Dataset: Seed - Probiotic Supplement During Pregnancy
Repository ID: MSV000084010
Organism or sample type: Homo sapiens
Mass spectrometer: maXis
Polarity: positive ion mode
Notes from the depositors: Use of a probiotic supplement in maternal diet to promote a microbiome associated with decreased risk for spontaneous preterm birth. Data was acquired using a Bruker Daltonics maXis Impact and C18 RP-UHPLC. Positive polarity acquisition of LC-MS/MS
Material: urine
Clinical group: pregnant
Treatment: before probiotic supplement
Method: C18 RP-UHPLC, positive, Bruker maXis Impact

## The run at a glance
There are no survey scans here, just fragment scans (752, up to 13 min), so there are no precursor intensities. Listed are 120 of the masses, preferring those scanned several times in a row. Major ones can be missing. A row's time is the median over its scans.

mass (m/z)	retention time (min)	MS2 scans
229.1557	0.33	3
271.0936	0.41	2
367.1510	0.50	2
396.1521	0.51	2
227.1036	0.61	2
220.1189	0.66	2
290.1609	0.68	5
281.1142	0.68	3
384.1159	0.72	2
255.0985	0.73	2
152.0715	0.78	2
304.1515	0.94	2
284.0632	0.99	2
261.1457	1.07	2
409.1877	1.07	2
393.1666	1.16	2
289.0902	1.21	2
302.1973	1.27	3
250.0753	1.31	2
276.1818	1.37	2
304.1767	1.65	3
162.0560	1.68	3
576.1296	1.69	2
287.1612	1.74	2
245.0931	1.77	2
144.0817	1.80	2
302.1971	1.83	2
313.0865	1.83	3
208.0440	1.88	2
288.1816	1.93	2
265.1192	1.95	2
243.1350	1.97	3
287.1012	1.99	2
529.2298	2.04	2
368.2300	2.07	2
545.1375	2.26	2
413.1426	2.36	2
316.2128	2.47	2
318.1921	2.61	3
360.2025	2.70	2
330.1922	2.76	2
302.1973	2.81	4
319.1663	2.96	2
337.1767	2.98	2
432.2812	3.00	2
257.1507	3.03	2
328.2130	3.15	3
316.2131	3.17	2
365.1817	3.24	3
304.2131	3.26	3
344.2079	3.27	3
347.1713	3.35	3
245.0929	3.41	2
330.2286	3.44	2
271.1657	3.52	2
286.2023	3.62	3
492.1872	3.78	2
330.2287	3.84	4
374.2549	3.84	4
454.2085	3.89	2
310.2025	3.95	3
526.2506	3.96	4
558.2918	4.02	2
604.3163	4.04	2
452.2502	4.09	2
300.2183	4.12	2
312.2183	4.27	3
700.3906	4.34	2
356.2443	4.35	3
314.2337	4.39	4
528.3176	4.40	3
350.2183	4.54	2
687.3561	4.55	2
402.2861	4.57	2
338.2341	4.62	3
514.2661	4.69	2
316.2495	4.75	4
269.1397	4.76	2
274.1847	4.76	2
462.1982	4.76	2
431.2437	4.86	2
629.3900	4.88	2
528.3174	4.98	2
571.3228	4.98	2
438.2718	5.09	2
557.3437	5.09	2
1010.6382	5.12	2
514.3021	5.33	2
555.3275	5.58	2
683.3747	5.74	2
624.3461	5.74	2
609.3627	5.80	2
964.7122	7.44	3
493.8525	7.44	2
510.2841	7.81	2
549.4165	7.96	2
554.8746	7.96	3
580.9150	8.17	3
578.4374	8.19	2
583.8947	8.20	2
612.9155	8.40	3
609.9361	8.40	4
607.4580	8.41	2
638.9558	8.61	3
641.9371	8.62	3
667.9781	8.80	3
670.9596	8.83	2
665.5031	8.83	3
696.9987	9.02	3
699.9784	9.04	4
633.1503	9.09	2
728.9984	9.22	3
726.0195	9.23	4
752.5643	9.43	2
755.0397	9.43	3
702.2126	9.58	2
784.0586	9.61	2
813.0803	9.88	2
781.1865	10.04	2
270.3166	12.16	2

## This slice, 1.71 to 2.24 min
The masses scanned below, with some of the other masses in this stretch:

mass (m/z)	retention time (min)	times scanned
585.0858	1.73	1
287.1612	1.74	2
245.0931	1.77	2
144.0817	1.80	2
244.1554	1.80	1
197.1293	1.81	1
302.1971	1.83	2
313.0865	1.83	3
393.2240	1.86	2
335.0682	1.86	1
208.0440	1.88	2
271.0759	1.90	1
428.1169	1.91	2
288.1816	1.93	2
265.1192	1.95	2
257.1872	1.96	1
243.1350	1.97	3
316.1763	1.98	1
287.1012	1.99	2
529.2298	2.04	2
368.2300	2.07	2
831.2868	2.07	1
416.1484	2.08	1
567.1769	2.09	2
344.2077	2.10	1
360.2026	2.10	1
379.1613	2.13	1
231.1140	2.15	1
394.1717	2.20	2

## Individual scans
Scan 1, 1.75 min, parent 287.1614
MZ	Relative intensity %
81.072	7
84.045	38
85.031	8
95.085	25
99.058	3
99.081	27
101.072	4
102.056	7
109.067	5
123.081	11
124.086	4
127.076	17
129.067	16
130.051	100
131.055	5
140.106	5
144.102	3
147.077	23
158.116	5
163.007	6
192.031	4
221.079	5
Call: Likely formula C13H22N2O5 ([M+H]+, ion C13H23N2O5+). Confidence 0.92. Class: Carboxylic acids and derivatives.
Assigned peaks: 84.045: C4H6NO+ | 99.081: C6H11O+ | 101.072: C4H9N2O+ | 102.056: C4H8NO2+ | 123.081: C8H11O+ | 127.076: C7H11O2+ | 129.067: C5H9N2O2+ | 130.051: C5H8NO3+ | 147.077: C5H11N2O3+

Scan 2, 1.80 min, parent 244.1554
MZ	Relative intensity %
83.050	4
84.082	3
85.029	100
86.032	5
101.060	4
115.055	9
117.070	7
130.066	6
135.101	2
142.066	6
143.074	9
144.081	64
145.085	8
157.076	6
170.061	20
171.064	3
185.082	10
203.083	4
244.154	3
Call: Ion formula C12H22NO4+; adduct and structure open. Confidence 1.00.
Assigned peaks: 83.050: C5H7O+ | 85.029: C4H5O2+ | 101.060: C5H9O2+ | 115.055: C9H7+ | 117.070: C9H9+ | 130.066: C9H8N+ | 142.066: C10H8N+ | 144.081: C10H10N+ | 185.082: C9H13O4+ (C3H9N lost) | 244.154: precursor

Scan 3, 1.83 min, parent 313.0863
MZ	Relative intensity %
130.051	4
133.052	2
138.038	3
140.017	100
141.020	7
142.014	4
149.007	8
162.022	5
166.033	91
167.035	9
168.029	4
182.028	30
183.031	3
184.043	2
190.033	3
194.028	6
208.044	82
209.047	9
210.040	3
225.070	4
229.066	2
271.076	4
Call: [M+H]+ of C13H16N2O5S, probably Acetaminophen mercapturate, CC(=O)Nc1ccc(O)c(SCC(NC(C)=O)C(=O)O)c1. Confidence 0.79.
Assigned peaks: 130.051: C5H8NO3+ (piece *CC(NC(C)=O)C(=O)O) | 140.017: C6H6NOS+ | 149.007: C8H5OS+ | 166.033: C8H8NOS+ | 182.028: C8H8NO2S+ (piece *Sc1cc(NC(C)=O)ccc1O) | 194.028: C9H8NO2S+ | 208.044: C10H10NO2S+
Structure candidates for C13H16N2O5S [M+H]+, most likely first: 0.79 Acetaminophen mercapturate, CC(=O)Nc1ccc(O)c(SCC(NC(C)=O)C(=O)O)c1 | 0.21 not listed

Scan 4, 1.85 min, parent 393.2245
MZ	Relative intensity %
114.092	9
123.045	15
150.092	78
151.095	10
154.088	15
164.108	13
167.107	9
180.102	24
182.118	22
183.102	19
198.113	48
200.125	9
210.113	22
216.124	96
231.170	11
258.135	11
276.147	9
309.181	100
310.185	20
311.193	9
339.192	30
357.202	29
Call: Likely formula C17H32N2O8 ([M+H]+, ion C17H33N2O8+). Confidence 0.94.
Assigned peaks: 114.092: C6H12NO+ | 123.045: C7H7O2+ | 150.092: C9H12NO+ | 154.088: C8H12NO2+ | 164.108: C10H14NO+ | 167.107: C10H15O2+ | 180.102: C10H14NO2+ | 182.118: C10H16NO2+ | 183.102: C10H15O3+ | 198.113: C10H16NO3+ | 210.113: C11H16NO3+ | 216.124: C10H18NO4+ | 258.135: C12H20NO5+ | 276.147: C12H22NO6+ | 309.181: C16H25N2O4+ | 339.192: C17H27N2O5+ (3 H2O lost)

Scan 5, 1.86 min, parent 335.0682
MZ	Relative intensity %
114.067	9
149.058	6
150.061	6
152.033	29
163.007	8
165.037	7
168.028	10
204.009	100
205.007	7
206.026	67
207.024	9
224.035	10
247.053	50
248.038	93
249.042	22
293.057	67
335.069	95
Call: Appears at about the same time as scan 3, and together they fit one molecule, C13H16N2O5S, as [M+H]+ there and [M+Na]+ here. [M+Na]+ of C13H16N2O5S, probably Acetaminophen mercapturate, CC(=O)Nc1ccc(O)c(SCC(NC(C)=O)C(=O)O)c1. Confidence 0.72. Class: Carboxylic acids and derivatives.
Assigned peaks: 149.058: C7H10NaO2+ | 152.033: C5H7NNaO3+ | 163.007: C5H7O4S+ | 168.028: C5H7NNaO4+ | 204.009: C8H7NNaO2S+ | 205.007: C9H5N2O2S+ | 206.026: C8H9NNaO2S+ | 247.053: C10H12N2NaO2S+ (C3H4O3 lost) | 293.057: C11H14N2NaO4S+ (C2H2O lost) | 335.069: precursor
Structure candidates for C13H16N2O5S [M+Na]+, most likely first: 0.72 Acetaminophen mercapturate, CC(=O)Nc1ccc(O)c(SCC(NC(C)=O)C(=O)O)c1 | 0.28 not listed

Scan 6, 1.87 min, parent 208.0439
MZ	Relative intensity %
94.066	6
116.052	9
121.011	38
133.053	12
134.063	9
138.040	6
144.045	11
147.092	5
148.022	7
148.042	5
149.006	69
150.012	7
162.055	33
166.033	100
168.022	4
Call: Ion formula C10H10NO2S+; adduct and structure open. Confidence 0.98.
Assigned peaks: 94.066: C6H8N+ | 121.011: C7H5S+ (C3H5NO2 lost) | 133.053: C8H7NO+• | 144.045: C9H6NO+ (CH4OS lost) | 148.022: C8H6NS+ (C2H4O2 lost) | 149.006: C8H5OS+ (C2H5NO lost) | 162.055: C9H8NO2+ (CH2S lost) | 166.033: C8H8NOS+ (C2H2O lost)

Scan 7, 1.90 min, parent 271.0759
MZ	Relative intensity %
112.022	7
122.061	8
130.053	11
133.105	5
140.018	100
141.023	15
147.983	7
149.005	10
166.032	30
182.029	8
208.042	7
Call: [M+H]+ of C11H14N2O4S; a weak lead is 3-(Cystein-S-yl)paracetamol, CC(=O)Nc1ccc(O)c(SCC(N)C(=O)O)c1 or something close to it. Confidence 0.52. Class: Carboxylic acids and derivatives.
Assigned peaks: 112.022: C5H6NS+ | 122.061: C7H8NO+ | 130.053: C8H6N2+• | 140.018: C6H6NOS+ | 182.029: C8H8NO2S+ (C3H7NO2 lost)
Structure candidates for C11H14N2O4S [M+H]+, most likely first: 0.43 3-(Cystein-S-yl)paracetamol, CC(=O)Nc1ccc(O)c(SCC(N)C(=O)O)c1 | 0.57 not listed

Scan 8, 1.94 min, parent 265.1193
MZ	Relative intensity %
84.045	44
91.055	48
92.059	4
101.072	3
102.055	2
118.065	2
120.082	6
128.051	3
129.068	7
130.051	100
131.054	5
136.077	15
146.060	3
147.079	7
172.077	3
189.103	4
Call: [M+H]+ of Phenylacetylglutamine (C13H16N2O4); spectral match. c1(CC(=O)NC(CCC(N)=O)C(=O)O)ccccc1.
Assigned peaks: 84.045: C4H6NO+ | 91.055: C7H7+ benzyl/tropylium | 101.072: C4H9N2O+ | 102.055: C4H8NO2+ | 130.051: C5H8NO3+ (piece *C(CCC(N)=O)C(=O)O) | 136.077: C8H10NO+ (piece *NC(=O)Cc1ccccc1)

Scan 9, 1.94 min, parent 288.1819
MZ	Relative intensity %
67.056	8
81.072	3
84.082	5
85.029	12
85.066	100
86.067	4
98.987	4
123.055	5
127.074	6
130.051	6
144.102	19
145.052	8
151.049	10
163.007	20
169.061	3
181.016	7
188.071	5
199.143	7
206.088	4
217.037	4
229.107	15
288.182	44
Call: Likely formula C14H25NO5 ([M+H]+, ion C14H26NO5+). A better scan would help confirm this. Confidence 0.82.
Assigned peaks: 84.082: C5H10N+ | 85.029: C4H5O2+ | 85.066: C5H9O+ | 130.051: C5H8NO3+ | 288.182: precursor
Structure candidates for C14H25NO5 [M+H]+, most likely first: 0.07 C[N+](C)(C)CC(CC(=O)[O-])OC(=O)CC1CCCCO1 (in silico) | 0.93 not listed

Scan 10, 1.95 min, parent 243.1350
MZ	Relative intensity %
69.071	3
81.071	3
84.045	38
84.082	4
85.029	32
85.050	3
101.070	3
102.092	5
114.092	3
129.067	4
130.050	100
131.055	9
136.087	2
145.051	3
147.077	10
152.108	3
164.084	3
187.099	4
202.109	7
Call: Likely formula C11H18N2O4 ([M+H]+, ion C11H19N2O4+). Confidence 0.96.
Assigned peaks: 84.045: C4H6NO+ | 84.082: C5H10N+ | 85.029: C4H5O2+ | 102.092: C5H12NO+ | 129.067: C5H9N2O2+ | 130.050: C5H8NO3+ | 147.077: C5H11N2O3+ (C6H8O lost) | 202.109: C9H16NO4+ (C2H3N lost)
Structure candidates for C11H18N2O4 [M+H]+, most likely first: 0.19 5-amino-2-(hex-2-enoylamino)-5-oxopentanoic acid, CCCC=CC(=O)NC(CCC(N)=O)C(=O)O (in silico) | 0.81 not listed

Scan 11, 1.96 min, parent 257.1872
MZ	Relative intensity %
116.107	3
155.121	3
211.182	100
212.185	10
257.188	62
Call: Likely formula C13H24N2O3 ([M+H]+, ion C13H25N2O3+). Confidence 0.85.
Assigned peaks: 211.182: C12H23N2O+ (CH2O2 lost) | 257.188: precursor

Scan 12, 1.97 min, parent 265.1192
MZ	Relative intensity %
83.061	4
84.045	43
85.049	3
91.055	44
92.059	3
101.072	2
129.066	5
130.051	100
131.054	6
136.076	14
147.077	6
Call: [M+H]+ of Phenylacetylglutamine (C13H16N2O4); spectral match. NC(=O)CCC(NC(=O)Cc1ccccc1)C(=O)O.
Assigned peaks: 83.061: C4H7N2+ | 84.045: C4H6NO+ | 91.055: C7H7+ benzyl/tropylium | 101.072: C4H9N2O+ | 129.066: C5H9N2O2+ | 130.051: C5H8NO3+ (piece *C(CCC(N)=O)C(=O)O) | 136.076: C8H10NO+ (piece *NC(=O)Cc1ccccc1) | 147.077: C5H11N2O3+ (piece *NC(CCC(N)=O)C(=O)O)

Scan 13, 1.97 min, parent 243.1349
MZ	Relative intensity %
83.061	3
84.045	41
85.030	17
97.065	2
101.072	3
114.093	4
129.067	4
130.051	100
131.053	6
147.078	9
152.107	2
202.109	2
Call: Likely formula C11H18N2O4 ([M+H]+, ion C11H19N2O4+). Confidence 0.99. Class: Carboxylic acids and derivatives.
Assigned peaks: 84.045: C4H6NO+ | 85.030: C4H5O2+ | 129.067: C5H9N2O2+ | 130.051: C5H8NO3+ | 147.078: C5H11N2O3+ (C6H8O lost)
Structure candidates for C11H18N2O4 [M+H]+, most likely first: 0.19 5-amino-2-(hex-2-enoylamino)-5-oxopentanoic acid, CCCC=CC(=O)NC(CCC(N)=O)C(=O)O (in silico) | 0.81 not listed

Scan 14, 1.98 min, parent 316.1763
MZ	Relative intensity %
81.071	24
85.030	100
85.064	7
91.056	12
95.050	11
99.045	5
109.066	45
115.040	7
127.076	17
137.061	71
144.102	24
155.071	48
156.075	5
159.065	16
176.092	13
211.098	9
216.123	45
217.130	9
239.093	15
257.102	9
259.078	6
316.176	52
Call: acylcarnitine; CAR 8:2;O2; C15H25NO6; [M+H]+.
Assigned peaks: 81.071: C6H9+ | 85.030: C4H5O2+ | 85.064: C5H9O+ | 91.056: C7H7+ | 95.050: C6H7O+ | 99.045: C5H7O2+ | 109.066: C7H9O+ | 115.040: C5H7O3+ | 127.076: C7H11O2+ | 137.061: C8H9O2+ | 144.102: C7H14NO2+ | 155.071: C8H11O3+ | 159.065: C7H11O4+ | 176.092: C7H14NO4+ | 211.098: C11H15O4+ | 239.093: C12H15O5+ | 316.176: precursor

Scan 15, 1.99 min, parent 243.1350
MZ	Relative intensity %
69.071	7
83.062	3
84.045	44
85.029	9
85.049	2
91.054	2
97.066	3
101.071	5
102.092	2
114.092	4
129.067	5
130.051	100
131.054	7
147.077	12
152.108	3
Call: Likely formula C11H18N2O4 ([M+H]+, ion C11H19N2O4+). Confidence 0.98.
Assigned peaks: 69.071: C5H9+ | 84.045: C4H6NO+ | 85.029: C4H5O2+ | 101.071: C4H9N2O+ | 129.067: C5H9N2O2+ | 130.051: C5H8NO3+ | 147.077: C5H11N2O3+ (C6H8O lost)
Structure candidates for C11H18N2O4 [M+H]+, most likely first: 0.19 5-amino-2-(hex-2-enoylamino)-5-oxopentanoic acid, CCCC=CC(=O)NC(CCC(N)=O)C(=O)O (in silico) | 0.81 not listed

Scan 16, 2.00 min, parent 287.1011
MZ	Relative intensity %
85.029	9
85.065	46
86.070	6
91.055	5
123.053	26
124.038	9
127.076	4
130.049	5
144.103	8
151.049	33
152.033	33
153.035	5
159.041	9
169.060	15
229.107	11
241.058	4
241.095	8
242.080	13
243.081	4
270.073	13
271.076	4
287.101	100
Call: Comes out with scan 8, and the two masses fit one molecule, C13H16N2O4, as [M+H]+ there and [M+Na]+ here. [M+Na]+ of C13H16N2O4, probably Phenylacetylglutamine, NC(=O)CCC(NC(=O)Cc1ccccc1)C(=O)O. Confidence 0.84.
Assigned peaks: 85.029: C4H5O2+ | 85.065: C5H9O+ | 91.055: C7H7+ benzyl/tropylium | 123.053: C4H8N2NaO+ | 124.038: C4H7NNaO2+ | 127.076: C7H11O2+ | 144.103: C7H14NO2+ | 151.049: C5H8N2NaO2+ | 152.033: C5H7NNaO3+ | 159.041: C5H7N2O4+ | 169.060: C5H10N2NaO3+ | 241.095: C12H14N2NaO2+ (CH2O2 lost) | 242.080: C12H13NNaO3+ (CH3NO lost) | 287.101: precursor
Structure candidates for C13H16N2O4 [M+Na]+, most likely first: 0.84 Phenylacetylglutamine, NC(=O)CCC(NC(=O)Cc1ccccc1)C(=O)O | 0.16 not listed

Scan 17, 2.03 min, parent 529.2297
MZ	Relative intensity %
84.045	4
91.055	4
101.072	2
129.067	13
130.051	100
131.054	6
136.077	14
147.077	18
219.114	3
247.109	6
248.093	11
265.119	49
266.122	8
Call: Ion formula C26H33N4O8+; adduct and structure open. Confidence 1.00.
Assigned peaks: 129.067: C5H9N2O2+ | 130.051: C5H8NO3+ | 136.077: C8H10NO+ | 147.077: C5H11N2O3+ | 247.109: C13H15N2O3+ | 248.093: C13H14NO4+ | 265.119: C13H17N2O4+

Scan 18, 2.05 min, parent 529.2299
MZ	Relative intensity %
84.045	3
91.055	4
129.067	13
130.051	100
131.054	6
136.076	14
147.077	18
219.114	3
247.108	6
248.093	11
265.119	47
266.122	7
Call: Ion formula C26H33N4O8+; adduct and structure open. Confidence 1.00.
Assigned peaks: 129.067: C5H9N2O2+ | 130.051: C5H8NO3+ | 136.076: C8H10NO+ | 147.077: C5H11N2O3+ | 247.108: C13H15N2O3+ | 248.093: C13H14NO4+ | 265.119: C13H17N2O4+

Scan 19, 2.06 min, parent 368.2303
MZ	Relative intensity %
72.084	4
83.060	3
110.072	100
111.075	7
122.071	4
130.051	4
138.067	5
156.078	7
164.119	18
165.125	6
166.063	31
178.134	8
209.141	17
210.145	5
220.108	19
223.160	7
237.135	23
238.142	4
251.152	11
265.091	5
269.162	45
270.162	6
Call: [M+H]+ of C17H29N5O4; a weak lead is CC(C)CC(NC(=O)C(Cc1cnc[nH]1)NC(=O)C(N)C(C)C)C(=O)O or something close to it. Confidence 0.52.
Assigned peaks: 110.072: C5H8N3+ | 138.067: C6H8N3O+ | 156.078: C6H10N3O2+ | 164.119: C9H14N3+ | 166.063: C7H8N3O2+ | 209.141: C10H17N4O+ | 237.135: C11H17N4O2+ | 251.152: C12H19N4O2+ | 269.162: C12H21N4O3+ (C5H9NO lost) | 270.162: C16H20N3O+
Structure candidates for C17H29N5O4 [M+H]+, most likely first: 0.12 CCC(C)C(NC(=O)C(Cc1cnc[nH]1)NC(=O)C(N)C(C)C)C(=O)O | 0.12 CC(C)CC(NC(=O)C(Cc1cnc[nH]1)NC(=O)C(N)C(C)C)C(=O)O | 0.76 not listed

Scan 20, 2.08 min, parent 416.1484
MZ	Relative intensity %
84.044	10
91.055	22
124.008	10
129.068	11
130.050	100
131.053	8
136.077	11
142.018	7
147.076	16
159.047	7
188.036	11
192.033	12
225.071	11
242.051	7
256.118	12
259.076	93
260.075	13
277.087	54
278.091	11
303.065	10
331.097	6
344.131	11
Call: Small ions: 147.076 C5H11N2O3+, 136.077 C8H10NO+, 130.050 C5H8NO3+, 91.055 C7H7+, 84.044 C4H6NO+. Possible markers: 91.055 (benzyl or tropylium).

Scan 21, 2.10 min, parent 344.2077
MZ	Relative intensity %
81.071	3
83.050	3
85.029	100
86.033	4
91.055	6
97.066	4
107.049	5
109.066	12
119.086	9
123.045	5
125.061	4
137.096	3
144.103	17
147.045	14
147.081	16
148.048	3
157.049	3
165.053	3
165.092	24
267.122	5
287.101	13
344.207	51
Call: Fragments are those of a acylcarnitine. Mass fits CAR 10:2;O2, C17H29NO6, as [M+H]+. Only the carbons, unsaturation and extra oxygens of the chain are known.
Assigned peaks: 85.029: C4H5O2+ | 91.055: C7H7+ | 97.066: C6H9O+ | 107.049: C7H7O+ | 109.066: C7H9O+ | 119.086: C9H11+ | 123.045: C7H7O2+ | 125.061: C7H9O2+ | 144.103: C7H14NO2+ | 147.045: C9H7O2+ | 147.081: C10H11O+ | 165.092: C10H13O2+ | 344.207: precursor

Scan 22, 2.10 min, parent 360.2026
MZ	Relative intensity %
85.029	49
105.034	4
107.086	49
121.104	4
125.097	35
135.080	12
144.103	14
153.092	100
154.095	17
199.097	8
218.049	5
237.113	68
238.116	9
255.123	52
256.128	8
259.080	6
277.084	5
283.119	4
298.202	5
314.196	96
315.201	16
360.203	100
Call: Likely formula C17H29NO7 ([M+H]+, ion C17H30NO7+). Confidence 0.81. Class: Fatty Acyls.
Assigned peaks: 85.029: C4H5O2+ | 107.086: C8H11+ | 125.097: C8H13O+ | 135.080: C9H11O+ | 144.103: C7H14NO2+ | 153.092: C9H13O2+ | 199.097: C10H15O4+ | 283.119: C14H19O6+ | 298.202: C16H28NO4+ (CH2O3 lost) | 314.196: C16H28NO5+ (CH2O2 lost) | 360.203: precursor

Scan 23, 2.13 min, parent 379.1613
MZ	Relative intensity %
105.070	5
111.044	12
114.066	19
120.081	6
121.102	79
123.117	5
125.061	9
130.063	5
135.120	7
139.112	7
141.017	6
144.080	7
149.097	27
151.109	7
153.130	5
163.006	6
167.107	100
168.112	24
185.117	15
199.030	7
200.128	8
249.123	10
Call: Ion formula C16H27O10+; adduct and structure open. Confidence 0.93.
Assigned peaks: 105.070: C8H9+ | 111.044: C6H7O2+ | 121.102: C9H13+ | 123.117: C9H15+ | 125.061: C7H9O2+ | 139.112: C9H15O+ | 149.097: C10H13O+ | 167.107: C10H15O2+

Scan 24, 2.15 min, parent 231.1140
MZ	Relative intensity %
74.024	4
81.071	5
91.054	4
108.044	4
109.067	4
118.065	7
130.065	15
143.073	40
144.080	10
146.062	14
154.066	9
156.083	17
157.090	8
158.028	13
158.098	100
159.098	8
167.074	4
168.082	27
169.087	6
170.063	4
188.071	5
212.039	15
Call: C13H14N2O2, seen as [M+H]+. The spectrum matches Tetrahydroharman-3-carboxylic acid, CC1NC(C(=O)O)Cc2c1[nH]c1ccccc21 (MSI level 2).
Assigned peaks: 74.024: C2H4NO2+ | 118.065: C8H8N+ | 143.073: C10H9N+• | 146.062: C9H8NO+ (C4H7NO lost) | 154.066: C11H8N+ (C2H7NO2 lost) | 156.083: C11H10N+ (C2H5NO2 lost) | 158.098: C11H12N+ (C2H3NO2 lost) | 168.082: C12H10N+ (CH5NO2 lost) | 188.071: C11H10NO2+ (C2H5N lost)

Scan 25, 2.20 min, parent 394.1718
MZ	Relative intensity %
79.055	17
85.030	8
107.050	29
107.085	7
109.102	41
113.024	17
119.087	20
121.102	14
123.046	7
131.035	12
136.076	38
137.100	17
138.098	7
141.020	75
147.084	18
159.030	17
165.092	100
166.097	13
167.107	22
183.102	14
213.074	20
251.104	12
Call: Ion formula C16H28NO10+; adduct and structure open. Confidence 1.00.
Assigned peaks: 79.055: C6H7+ | 107.050: C7H7O+ | 107.085: C8H11+ | 109.102: C8H13+ | 113.024: C5H5O3+ | 119.087: C9H11+ | 121.102: C9H13+ | 131.035: C5H7O4+ | 141.020: C6H5O4+ | 159.030: C6H7O5+ | 165.092: C10H13O2+ | 167.107: C10H15O2+ | 183.102: C10H15O3+

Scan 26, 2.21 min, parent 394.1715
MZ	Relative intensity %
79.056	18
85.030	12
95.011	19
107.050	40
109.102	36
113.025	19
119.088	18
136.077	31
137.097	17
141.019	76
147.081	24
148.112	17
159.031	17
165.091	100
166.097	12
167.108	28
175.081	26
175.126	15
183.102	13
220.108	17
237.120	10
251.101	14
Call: Ion formula C16H28NO10+; adduct and structure open. Confidence 1.00.
Assigned peaks: 107.050: C7H7O+ | 109.102: C8H13+ | 113.025: C5H5O3+ | 137.097: C9H13O+ | 141.019: C6H5O4+ | 147.081: C10H11O+ | 165.091: C10H13O2+ | 167.108: C10H15O2+ | 183.102: C10H15O3+

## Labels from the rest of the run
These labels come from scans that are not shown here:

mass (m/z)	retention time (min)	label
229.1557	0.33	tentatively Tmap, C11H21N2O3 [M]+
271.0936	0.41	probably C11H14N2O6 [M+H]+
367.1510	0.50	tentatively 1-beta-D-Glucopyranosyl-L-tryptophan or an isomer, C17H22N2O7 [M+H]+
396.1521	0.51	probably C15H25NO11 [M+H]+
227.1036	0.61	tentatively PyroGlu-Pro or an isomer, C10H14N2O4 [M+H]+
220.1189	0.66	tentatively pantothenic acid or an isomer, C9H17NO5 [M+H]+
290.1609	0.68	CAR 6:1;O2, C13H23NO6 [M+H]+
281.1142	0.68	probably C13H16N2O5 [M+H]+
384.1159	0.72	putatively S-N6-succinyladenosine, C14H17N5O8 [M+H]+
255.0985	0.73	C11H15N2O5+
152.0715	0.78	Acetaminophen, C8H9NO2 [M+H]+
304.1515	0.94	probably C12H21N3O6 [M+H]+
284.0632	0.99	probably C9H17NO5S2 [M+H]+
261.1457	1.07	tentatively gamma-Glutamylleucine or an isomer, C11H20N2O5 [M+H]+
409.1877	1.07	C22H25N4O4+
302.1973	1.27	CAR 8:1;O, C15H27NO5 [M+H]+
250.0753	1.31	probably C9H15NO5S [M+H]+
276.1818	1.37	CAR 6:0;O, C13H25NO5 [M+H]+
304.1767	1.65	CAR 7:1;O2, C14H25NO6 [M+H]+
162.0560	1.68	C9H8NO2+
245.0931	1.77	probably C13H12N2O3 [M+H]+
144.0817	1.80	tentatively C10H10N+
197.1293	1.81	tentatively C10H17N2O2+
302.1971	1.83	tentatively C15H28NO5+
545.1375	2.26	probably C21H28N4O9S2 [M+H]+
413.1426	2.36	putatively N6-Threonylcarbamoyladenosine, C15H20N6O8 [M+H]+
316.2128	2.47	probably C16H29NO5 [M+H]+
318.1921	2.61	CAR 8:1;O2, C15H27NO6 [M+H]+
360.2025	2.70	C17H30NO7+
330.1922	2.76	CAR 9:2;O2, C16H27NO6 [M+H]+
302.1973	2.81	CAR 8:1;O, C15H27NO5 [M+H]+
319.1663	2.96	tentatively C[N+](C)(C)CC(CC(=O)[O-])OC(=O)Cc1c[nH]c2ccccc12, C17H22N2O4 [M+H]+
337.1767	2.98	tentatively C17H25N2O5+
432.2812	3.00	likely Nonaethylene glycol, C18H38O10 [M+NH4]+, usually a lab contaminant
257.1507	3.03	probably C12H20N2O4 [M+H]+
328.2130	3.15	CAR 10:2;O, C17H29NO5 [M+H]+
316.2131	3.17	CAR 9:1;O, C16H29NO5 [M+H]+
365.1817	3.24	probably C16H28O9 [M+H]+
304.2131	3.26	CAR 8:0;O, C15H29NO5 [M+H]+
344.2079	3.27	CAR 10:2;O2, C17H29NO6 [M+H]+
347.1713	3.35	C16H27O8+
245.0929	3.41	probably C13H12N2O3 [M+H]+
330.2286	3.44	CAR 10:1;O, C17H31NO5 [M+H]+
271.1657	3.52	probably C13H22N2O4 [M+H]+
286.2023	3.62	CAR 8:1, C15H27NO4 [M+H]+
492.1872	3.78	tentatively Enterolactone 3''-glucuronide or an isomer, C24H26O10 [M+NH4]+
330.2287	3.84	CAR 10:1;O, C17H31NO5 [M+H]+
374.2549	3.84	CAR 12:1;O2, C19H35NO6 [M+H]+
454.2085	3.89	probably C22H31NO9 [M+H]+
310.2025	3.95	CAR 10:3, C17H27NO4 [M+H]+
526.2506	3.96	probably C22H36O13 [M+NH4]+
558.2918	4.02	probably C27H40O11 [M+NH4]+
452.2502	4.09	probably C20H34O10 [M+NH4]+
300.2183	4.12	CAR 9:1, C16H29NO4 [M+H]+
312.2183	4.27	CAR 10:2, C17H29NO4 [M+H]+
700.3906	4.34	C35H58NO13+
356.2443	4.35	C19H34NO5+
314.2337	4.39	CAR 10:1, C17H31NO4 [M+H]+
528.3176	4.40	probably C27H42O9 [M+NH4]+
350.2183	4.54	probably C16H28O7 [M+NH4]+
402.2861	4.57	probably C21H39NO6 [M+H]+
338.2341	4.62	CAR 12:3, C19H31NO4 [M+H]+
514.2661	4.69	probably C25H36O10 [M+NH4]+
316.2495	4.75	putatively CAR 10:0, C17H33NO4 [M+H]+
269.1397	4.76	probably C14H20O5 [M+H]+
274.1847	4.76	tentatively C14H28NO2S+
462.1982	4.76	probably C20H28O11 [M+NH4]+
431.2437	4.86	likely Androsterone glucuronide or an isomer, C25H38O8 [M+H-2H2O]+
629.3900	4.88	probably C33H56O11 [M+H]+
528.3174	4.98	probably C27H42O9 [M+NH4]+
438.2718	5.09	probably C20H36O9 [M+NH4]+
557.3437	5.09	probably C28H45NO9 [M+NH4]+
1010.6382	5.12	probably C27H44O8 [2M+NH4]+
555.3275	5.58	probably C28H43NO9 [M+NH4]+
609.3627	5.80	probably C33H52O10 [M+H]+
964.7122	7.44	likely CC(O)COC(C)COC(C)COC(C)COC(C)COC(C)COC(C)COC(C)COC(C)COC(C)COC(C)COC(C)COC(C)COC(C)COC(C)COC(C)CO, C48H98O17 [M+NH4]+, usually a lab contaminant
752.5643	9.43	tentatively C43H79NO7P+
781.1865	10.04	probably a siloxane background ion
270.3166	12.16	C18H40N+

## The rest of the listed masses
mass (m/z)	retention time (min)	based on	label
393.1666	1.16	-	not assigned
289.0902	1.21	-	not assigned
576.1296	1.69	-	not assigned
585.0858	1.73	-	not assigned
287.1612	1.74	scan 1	probably C13H22N2O5 [M+H]+
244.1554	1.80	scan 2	C12H22NO4+
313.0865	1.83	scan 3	likely Acetaminophen mercapturate, C13H16N2O5S [M+H]+
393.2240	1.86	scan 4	probably C17H32N2O8 [M+H]+
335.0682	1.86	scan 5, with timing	probably [M+Na]+ of the molecule that gives 313.0865 (likely Acetaminophen mercapturate)
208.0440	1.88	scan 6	C10H10NO2S+
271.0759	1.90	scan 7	tentatively 3-(Cystein-S-yl)paracetamol or an isomer, C11H14N2O4S [M+H]+
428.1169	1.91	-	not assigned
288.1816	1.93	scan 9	probably C14H25NO5 [M+H]+
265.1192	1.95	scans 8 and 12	putatively Phenylacetylglutamine, C13H16N2O4 [M+H]+
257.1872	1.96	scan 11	probably C13H24N2O3 [M+H]+
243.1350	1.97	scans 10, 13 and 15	probably C11H18N2O4 [M+H]+
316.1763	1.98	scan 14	CAR 8:2;O2, C15H25NO6 [M+H]+
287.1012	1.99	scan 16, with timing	probably [M+Na]+ of the molecule that gives 265.1192 (putatively Phenylacetylglutamine)
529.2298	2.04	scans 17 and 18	C26H33N4O8+
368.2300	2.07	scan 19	tentatively CC(C)CC(NC(=O)C(Cc1cnc[nH]1)NC(=O)C(N)C(C)C)C(=O)O or an isomer, C17H29N5O4 [M+H]+
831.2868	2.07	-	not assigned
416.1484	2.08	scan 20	not assigned
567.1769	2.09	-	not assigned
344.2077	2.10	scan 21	CAR 10:2;O2, C17H29NO6 [M+H]+
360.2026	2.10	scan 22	probably C17H29NO7 [M+H]+
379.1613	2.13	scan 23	C16H27O10+
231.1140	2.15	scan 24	putatively Tetrahydroharman-3-carboxylic acid, C13H14N2O2 [M+H]+
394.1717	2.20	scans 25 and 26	C16H28NO10+
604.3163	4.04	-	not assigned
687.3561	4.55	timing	probably [2M+Na]+ of the molecule that gives 350.2183 (C16H28O7)
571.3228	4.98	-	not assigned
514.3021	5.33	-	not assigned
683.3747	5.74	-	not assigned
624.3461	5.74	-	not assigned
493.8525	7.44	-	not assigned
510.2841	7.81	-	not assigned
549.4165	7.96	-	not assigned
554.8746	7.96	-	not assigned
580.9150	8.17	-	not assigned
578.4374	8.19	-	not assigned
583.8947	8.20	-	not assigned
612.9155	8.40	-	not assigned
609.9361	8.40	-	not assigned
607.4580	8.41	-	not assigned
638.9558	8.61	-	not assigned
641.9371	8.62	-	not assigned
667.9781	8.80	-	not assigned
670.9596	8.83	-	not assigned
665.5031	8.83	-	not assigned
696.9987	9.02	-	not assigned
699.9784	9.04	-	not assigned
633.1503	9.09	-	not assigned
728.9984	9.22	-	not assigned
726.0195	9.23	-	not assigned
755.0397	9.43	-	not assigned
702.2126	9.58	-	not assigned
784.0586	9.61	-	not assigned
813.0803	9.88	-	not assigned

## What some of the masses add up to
- At 1.83 min, 2 masses probably come from one molecule, likely Acetaminophen mercapturate (C13H16N2O5S): 313.0865 [M+H]+ and 335.0682 [M+Na]+.
- At 1.95 min, 2 masses probably come from one molecule, putatively Phenylacetylglutamine (C13H16N2O4): 265.1192 [M+H]+ and 287.1012 [M+Na]+.
- At 4.54 min, 2 masses probably come from one molecule, C16H28O7: 350.2183 [M+NH4]+ and 687.3561 [2M+Na]+.